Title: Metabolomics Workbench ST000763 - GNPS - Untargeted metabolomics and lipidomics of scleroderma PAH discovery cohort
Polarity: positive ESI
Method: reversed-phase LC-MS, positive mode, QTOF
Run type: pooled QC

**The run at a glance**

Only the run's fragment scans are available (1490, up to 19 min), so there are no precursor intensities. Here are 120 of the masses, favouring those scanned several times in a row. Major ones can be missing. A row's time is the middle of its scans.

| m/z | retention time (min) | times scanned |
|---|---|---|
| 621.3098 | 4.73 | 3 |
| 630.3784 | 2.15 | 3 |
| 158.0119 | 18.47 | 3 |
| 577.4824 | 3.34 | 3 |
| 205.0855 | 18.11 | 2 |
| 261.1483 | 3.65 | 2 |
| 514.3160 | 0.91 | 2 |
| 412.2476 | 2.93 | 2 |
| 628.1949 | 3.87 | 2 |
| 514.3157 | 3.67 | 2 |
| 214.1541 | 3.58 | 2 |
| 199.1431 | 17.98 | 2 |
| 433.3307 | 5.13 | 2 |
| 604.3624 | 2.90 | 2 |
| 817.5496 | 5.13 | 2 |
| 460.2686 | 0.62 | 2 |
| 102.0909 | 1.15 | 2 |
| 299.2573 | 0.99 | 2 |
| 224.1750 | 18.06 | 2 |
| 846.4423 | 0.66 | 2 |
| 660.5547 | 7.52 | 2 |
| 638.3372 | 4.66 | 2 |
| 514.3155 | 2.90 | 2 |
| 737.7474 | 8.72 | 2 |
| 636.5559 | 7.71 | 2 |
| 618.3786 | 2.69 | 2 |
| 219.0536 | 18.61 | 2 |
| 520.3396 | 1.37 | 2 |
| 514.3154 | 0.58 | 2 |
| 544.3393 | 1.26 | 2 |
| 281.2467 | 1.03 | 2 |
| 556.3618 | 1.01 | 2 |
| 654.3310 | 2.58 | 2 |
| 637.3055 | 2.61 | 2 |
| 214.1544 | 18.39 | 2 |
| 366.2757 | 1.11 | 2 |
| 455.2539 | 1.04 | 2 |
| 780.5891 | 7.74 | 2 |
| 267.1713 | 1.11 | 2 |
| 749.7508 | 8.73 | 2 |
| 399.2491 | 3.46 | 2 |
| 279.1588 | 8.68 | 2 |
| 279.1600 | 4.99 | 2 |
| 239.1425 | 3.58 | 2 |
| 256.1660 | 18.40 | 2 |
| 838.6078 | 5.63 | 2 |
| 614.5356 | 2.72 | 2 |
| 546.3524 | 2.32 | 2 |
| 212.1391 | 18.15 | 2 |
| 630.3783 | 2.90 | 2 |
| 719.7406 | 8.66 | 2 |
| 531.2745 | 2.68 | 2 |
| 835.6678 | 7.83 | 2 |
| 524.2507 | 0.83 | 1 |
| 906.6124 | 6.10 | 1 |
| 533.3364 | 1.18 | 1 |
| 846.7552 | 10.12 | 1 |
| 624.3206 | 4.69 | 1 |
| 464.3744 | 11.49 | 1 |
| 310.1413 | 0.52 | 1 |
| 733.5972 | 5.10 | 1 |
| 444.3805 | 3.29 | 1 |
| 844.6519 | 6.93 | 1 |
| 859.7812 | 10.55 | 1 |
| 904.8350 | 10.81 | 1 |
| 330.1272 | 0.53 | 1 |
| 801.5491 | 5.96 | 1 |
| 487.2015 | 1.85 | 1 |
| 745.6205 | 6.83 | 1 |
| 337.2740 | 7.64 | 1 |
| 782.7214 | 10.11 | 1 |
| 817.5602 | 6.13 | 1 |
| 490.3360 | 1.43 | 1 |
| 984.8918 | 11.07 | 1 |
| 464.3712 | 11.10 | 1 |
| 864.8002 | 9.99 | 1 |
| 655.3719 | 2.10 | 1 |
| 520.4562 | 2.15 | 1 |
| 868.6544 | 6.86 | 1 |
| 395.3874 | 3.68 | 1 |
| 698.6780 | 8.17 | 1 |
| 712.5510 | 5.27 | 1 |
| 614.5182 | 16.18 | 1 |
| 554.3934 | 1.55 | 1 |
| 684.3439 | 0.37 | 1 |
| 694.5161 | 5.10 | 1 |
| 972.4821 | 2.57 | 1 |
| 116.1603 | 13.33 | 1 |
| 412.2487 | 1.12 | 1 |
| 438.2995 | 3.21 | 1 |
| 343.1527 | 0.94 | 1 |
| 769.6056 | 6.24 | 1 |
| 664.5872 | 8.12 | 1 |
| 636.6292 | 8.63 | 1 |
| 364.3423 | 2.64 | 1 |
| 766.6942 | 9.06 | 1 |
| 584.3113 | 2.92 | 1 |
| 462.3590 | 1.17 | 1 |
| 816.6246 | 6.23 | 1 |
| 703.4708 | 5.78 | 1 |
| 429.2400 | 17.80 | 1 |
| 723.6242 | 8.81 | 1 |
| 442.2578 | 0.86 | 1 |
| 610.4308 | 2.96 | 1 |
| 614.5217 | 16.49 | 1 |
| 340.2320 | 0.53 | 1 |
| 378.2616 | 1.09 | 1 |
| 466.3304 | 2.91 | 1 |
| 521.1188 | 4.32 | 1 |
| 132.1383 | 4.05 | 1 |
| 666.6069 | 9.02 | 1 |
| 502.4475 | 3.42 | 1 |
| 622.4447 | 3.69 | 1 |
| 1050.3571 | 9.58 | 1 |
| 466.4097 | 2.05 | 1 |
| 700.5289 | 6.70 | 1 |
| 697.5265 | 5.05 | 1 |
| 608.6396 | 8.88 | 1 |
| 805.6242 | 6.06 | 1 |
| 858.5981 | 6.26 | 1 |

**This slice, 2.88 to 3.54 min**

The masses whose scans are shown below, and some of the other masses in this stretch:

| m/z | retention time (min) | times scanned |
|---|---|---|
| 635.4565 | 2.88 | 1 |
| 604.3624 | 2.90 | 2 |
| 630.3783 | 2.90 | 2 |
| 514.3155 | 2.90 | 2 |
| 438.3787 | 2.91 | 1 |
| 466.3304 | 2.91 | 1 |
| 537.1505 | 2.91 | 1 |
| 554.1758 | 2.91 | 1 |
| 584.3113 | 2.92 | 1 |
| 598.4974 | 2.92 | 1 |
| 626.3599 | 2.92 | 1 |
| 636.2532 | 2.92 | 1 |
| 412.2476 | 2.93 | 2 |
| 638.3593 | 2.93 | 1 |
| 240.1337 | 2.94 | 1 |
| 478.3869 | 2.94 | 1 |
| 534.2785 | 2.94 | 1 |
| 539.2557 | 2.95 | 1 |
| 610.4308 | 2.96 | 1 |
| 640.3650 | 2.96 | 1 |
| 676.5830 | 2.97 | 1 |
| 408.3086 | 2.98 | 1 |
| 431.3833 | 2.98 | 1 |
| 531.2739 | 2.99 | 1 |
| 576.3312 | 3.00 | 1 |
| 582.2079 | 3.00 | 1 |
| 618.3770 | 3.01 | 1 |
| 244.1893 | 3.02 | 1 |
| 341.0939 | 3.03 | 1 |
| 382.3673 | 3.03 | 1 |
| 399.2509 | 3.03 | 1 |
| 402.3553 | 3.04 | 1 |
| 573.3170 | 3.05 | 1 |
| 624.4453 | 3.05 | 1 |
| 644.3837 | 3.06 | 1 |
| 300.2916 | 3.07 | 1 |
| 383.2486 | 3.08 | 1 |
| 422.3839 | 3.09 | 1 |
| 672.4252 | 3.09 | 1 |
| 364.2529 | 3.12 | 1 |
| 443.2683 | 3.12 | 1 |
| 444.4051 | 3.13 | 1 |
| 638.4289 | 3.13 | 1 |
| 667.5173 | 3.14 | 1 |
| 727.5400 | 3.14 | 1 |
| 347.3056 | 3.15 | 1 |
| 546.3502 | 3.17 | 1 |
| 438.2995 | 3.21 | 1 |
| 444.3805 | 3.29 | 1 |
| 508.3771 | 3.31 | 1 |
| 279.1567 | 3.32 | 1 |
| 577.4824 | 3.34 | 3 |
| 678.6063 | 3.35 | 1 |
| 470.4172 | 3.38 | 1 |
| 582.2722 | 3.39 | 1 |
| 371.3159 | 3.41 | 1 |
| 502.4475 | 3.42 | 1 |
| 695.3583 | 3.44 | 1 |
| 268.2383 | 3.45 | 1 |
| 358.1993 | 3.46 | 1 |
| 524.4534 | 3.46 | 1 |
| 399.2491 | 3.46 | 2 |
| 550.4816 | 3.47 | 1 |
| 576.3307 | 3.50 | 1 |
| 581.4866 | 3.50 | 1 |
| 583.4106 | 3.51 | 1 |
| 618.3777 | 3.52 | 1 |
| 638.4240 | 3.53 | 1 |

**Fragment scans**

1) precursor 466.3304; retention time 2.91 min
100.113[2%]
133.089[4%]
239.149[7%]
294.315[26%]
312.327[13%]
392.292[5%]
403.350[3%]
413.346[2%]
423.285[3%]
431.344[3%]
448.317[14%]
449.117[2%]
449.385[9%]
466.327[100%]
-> C23H49NO6P+; most likely C23H48NO6P as [M+H]+. No structure assigned. Likely class: Glycerophospholipids.
Peaks:
- m/z 466.327 C23H49NO6P+ precursor
- m/z 448.317 C23H47NO5P+ (loss of H2O)
- m/z 423.285 C21H44O6P+ (loss of C2H5N)
- m/z 392.292 C20H43NO4P+ (loss of C3H6O2)
- m/z 312.327 C20H42NO+
- m/z 294.315 C20H40N+
- m/z 100.113 C6H14N+
Ranked candidates for C23H48NO6P [M+H]+:
- CCCCCCCCC=CCCCCCCCCNCCOP(=O)(O)OCC(O)CO (in silico): 0.11
- CCCCCCCCC=CCCCCCCCCC(CN)OP(=O)(O)OCC(O)CO: 0.06
- something else: 0.83

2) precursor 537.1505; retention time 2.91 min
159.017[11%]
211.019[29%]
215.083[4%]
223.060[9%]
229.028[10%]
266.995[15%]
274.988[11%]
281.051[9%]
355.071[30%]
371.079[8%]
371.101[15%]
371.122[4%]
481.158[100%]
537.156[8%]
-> Likely siloxane background ion. This scan alone may not settle the call.

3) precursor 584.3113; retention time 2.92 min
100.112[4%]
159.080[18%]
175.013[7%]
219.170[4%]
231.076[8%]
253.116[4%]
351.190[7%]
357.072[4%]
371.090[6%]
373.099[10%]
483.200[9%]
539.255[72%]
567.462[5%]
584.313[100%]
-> Losses from the precursor: C2H7N to 539.255. By mass alone: 100.112 C6H14N+. Formula: undetermined. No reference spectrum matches.

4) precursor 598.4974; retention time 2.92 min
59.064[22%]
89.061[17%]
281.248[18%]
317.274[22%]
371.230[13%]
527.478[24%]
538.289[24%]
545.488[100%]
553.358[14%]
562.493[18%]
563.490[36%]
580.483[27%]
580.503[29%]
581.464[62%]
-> By mass alone: 89.061 C4H9O2+. Possible markers: 89.061 (polyethylene glycol unit). Formula: undetermined. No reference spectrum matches.

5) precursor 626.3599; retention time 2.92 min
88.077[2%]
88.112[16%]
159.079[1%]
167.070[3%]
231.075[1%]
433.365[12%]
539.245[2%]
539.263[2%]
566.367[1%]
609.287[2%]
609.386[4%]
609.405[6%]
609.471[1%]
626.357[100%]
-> By mass alone: 88.112 C5H14N+, 88.077 C4H10NO+. Formula: undetermined. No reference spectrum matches.

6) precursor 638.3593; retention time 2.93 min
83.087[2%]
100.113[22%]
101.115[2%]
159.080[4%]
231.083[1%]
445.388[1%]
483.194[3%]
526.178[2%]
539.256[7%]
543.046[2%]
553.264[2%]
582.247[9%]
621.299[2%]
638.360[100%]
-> By mass alone: 100.113 C6H14N+, 83.087 C6H11+. Formula: undetermined. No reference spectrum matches.

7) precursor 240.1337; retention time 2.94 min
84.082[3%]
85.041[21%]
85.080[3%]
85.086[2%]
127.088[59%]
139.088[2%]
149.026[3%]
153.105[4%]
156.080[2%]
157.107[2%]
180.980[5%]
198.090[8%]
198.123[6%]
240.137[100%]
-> Losses from the precursor: C2H2O to 198.123. By mass alone: 127.088 C6H11N2O+. Formula: undetermined. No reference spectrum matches.

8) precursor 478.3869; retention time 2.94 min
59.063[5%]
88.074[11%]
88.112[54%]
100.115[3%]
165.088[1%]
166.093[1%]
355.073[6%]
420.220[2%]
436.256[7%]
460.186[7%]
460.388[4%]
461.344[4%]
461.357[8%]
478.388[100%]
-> Ion formula C29H52NO4+; adduct and structure open. This scan alone may not settle the call.
Peaks:
- m/z 478.388 C29H52NO4+ precursor
- m/z 88.112 C5H14N+

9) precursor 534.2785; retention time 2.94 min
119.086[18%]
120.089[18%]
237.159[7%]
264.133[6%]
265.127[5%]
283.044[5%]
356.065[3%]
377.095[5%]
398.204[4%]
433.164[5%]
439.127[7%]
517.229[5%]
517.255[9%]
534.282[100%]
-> Losses from the precursor: NH3 to 517.255. By mass alone: 119.086 C9H11+. Tentative formulas, best first: C31H40N3O3S+ 0.17; C27H40N3O8+ 0.10. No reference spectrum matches.

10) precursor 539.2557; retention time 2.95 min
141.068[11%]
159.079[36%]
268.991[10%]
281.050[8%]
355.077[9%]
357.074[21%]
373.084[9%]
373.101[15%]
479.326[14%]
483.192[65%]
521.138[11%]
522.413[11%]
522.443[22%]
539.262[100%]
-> Losses from the precursor: C4H8 to 483.192. Formula: undetermined. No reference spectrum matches.

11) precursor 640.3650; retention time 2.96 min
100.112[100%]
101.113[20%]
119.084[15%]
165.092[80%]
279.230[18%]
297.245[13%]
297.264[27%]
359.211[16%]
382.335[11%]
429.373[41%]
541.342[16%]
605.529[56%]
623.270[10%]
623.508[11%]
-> By mass alone: 165.092 C10H13O2+, 100.112 C6H14N+. Formula: undetermined. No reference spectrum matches.

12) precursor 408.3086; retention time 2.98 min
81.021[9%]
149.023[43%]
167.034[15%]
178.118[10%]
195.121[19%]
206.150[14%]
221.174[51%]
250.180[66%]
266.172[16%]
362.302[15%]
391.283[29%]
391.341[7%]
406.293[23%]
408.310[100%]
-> Ion formula probably C24H42NO4+. This scan alone may not settle the call.
Peaks:
- m/z 408.310 C24H42NO4+ precursor
- m/z 391.283 C24H39O4+ (loss of NH3)
- m/z 250.180 C15H24NO2+
- m/z 221.174 C11H25O4+
- m/z 167.034 C8H7O4+
- m/z 149.023 C8H5O3+

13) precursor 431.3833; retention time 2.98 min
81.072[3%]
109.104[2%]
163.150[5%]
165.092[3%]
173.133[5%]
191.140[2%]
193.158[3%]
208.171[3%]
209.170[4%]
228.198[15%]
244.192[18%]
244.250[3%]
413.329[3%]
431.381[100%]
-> By mass alone: 173.133 C13H17+, 165.092 C10H13O2+. Formula: undetermined. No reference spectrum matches.

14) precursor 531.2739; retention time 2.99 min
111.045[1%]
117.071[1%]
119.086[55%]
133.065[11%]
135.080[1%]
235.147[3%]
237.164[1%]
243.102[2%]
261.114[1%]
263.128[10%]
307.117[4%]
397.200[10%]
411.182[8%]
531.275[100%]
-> By mass alone: 119.086 C9H11+. Tentative formulas, best first: C33H39O6+ 0.25. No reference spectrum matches.

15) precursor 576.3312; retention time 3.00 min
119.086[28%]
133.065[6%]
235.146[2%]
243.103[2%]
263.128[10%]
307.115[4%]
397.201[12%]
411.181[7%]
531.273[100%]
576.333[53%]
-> Losses from the precursor: C2H7N to 531.273. By mass alone: 119.086 C9H11+. Tentative formulas, best first: C28H51NO9P+ 0.31. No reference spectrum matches.

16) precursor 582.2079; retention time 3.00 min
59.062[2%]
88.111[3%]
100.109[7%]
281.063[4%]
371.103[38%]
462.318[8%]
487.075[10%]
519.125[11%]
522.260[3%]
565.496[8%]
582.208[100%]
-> Likely siloxane background ion. This scan alone may not settle the call.

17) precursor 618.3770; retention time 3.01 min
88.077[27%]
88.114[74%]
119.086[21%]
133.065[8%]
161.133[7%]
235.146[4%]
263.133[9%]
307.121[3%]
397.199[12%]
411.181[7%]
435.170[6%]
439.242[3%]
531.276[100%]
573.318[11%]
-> Losses from the precursor: C2H7N to 573.318. By mass alone: 161.133 C12H17+, 119.086 C9H11+. Formula: undetermined. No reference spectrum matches.

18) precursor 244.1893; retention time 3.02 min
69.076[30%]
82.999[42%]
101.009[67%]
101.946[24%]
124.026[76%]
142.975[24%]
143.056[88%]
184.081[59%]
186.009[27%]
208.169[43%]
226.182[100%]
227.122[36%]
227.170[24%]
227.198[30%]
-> Ion formula C13H26NO3+; adduct and structure open. This scan alone may not settle the call. Much of the strong signal is not assigned to this ion.

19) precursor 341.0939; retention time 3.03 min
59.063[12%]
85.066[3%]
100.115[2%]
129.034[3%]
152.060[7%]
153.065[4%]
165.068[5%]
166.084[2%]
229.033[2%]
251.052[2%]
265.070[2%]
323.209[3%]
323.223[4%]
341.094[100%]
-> C19H18O4P+; most likely C19H17O4P as [M+H]+. No structure assigned.

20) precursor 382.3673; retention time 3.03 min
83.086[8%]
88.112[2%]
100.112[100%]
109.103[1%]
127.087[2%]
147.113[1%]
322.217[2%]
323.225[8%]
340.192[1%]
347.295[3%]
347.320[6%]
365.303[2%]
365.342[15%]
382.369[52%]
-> C24H48NO2+; most likely C24H47NO2 as [M+H]+. No structure assigned. Likely class: Fatty Acyls.
Peaks:
- m/z 382.369 C24H48NO2+ precursor
- m/z 365.342 C24H45O2+ (loss of NH3)
- m/z 100.112 C6H14N+
- m/z 83.086 C6H11+

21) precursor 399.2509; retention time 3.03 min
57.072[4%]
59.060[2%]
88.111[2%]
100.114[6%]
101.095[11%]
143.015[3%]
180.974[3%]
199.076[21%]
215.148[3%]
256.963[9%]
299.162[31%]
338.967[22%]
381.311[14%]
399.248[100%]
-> [M+H]+ of C18H39O7P, probably Tri(butoxyethyl)phosphate, CCCCOCCOP(=O)(OCCOCCCC)OCCOCCCC.

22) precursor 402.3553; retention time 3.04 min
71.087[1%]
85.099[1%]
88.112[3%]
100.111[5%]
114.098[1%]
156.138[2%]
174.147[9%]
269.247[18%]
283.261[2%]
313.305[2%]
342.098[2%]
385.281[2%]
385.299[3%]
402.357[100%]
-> Ion formula probably C23H48NO4+. This scan alone may not settle the call.
Peaks:
- m/z 402.357 C23H48NO4+ precursor
- m/z 269.247 C17H33O2+
- m/z 156.138 C9H18NO+
- m/z 100.111 C6H14N+
- m/z 88.112 C5H14N+

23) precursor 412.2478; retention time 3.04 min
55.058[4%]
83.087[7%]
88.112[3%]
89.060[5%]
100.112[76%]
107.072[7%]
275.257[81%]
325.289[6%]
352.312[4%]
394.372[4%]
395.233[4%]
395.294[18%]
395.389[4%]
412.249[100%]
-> By mass alone: 100.112 C6H14N+, 89.060 C4H9O2+. Tentative formulas, best first: C18H39NO7P+ 0.16. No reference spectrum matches.

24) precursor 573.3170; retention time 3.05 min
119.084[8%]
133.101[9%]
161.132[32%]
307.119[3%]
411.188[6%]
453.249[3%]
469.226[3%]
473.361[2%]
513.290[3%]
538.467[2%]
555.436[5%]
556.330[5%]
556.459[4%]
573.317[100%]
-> By mass alone: 161.132 C12H17+, 133.101 C10H13+. Formula: undetermined. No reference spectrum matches.

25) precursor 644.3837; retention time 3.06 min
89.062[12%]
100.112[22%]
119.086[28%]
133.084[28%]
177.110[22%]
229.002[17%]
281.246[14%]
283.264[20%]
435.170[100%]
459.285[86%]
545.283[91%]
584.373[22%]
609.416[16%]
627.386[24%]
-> By mass alone: 119.086 C9H11+, 100.112 C6H14N+. Formula: undetermined. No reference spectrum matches.

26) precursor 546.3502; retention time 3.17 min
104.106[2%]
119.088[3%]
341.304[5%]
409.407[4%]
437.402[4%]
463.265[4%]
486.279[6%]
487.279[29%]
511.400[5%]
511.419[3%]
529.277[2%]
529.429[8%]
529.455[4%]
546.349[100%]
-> Losses from the precursor: C3H9N to 487.279. Formula: undetermined. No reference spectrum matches.

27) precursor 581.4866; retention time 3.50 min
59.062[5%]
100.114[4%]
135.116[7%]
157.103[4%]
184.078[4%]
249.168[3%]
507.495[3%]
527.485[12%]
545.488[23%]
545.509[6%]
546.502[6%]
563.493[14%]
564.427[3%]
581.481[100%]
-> Losses from the precursor: HCl to 545.509. By mass alone: 135.116 C10H15+. Formula: undetermined. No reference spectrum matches.

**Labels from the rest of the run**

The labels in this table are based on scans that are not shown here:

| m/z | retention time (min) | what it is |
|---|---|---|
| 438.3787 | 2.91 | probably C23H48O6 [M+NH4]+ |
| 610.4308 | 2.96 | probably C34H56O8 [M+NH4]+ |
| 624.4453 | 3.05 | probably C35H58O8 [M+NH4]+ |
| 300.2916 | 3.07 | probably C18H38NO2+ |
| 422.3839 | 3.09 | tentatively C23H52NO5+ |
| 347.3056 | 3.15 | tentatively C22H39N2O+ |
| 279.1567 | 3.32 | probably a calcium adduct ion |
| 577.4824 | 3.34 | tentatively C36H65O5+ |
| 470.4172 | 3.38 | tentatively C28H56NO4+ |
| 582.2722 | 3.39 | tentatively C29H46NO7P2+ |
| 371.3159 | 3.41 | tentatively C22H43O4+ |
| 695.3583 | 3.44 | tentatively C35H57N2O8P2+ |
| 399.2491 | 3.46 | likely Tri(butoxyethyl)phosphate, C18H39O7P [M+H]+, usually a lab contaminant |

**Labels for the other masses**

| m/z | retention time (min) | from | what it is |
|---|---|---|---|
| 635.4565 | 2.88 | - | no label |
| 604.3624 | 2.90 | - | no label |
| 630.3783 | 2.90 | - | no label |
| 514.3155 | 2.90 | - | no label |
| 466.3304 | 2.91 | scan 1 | probably C23H48NO6P [M+H]+ |
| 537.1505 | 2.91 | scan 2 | probably a siloxane background ion |
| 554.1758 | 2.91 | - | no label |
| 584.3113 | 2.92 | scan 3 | no label |
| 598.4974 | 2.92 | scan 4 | no label |
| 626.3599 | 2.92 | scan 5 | no label |
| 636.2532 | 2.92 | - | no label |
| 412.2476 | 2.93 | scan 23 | no label |
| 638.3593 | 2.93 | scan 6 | no label |
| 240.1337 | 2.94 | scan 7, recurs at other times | no label (perhaps background, or a peak's tail) |
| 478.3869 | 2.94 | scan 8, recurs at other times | probably C29H52NO4+ (perhaps background, or a peak's tail) |
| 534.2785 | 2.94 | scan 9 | no label |
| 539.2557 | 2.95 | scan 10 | no label |
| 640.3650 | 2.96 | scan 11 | no label |
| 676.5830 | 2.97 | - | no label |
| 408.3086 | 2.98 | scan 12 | tentatively C24H42NO4+ |
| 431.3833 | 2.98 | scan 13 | no label |
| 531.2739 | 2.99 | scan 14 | no label |
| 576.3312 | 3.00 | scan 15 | no label |
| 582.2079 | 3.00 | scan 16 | probably a siloxane background ion |
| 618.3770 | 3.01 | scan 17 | no label |
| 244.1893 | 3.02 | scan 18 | probably C13H26NO3+ (the spectrum may be mixed) |
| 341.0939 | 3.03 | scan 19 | probably C19H17O4P [M+H]+ |
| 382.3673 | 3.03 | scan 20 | probably C24H47NO2 [M+H]+ |
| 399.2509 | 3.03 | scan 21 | likely Tri(butoxyethyl)phosphate, C18H39O7P [M+H]+, usually a lab contaminant |
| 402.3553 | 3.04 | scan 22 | tentatively C23H48NO4+ |
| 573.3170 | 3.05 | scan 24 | no label |
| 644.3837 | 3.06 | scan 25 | no label |
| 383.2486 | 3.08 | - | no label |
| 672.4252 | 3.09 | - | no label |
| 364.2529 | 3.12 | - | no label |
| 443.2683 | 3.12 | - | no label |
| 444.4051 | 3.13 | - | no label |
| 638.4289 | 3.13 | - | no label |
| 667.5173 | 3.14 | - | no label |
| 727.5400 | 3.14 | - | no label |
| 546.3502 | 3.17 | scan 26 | no label |
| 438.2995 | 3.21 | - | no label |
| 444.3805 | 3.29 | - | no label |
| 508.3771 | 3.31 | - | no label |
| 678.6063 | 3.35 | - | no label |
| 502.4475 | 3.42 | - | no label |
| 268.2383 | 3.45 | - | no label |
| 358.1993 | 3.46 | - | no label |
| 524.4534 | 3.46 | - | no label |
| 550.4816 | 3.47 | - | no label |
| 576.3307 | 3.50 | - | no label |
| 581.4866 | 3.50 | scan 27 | no label |
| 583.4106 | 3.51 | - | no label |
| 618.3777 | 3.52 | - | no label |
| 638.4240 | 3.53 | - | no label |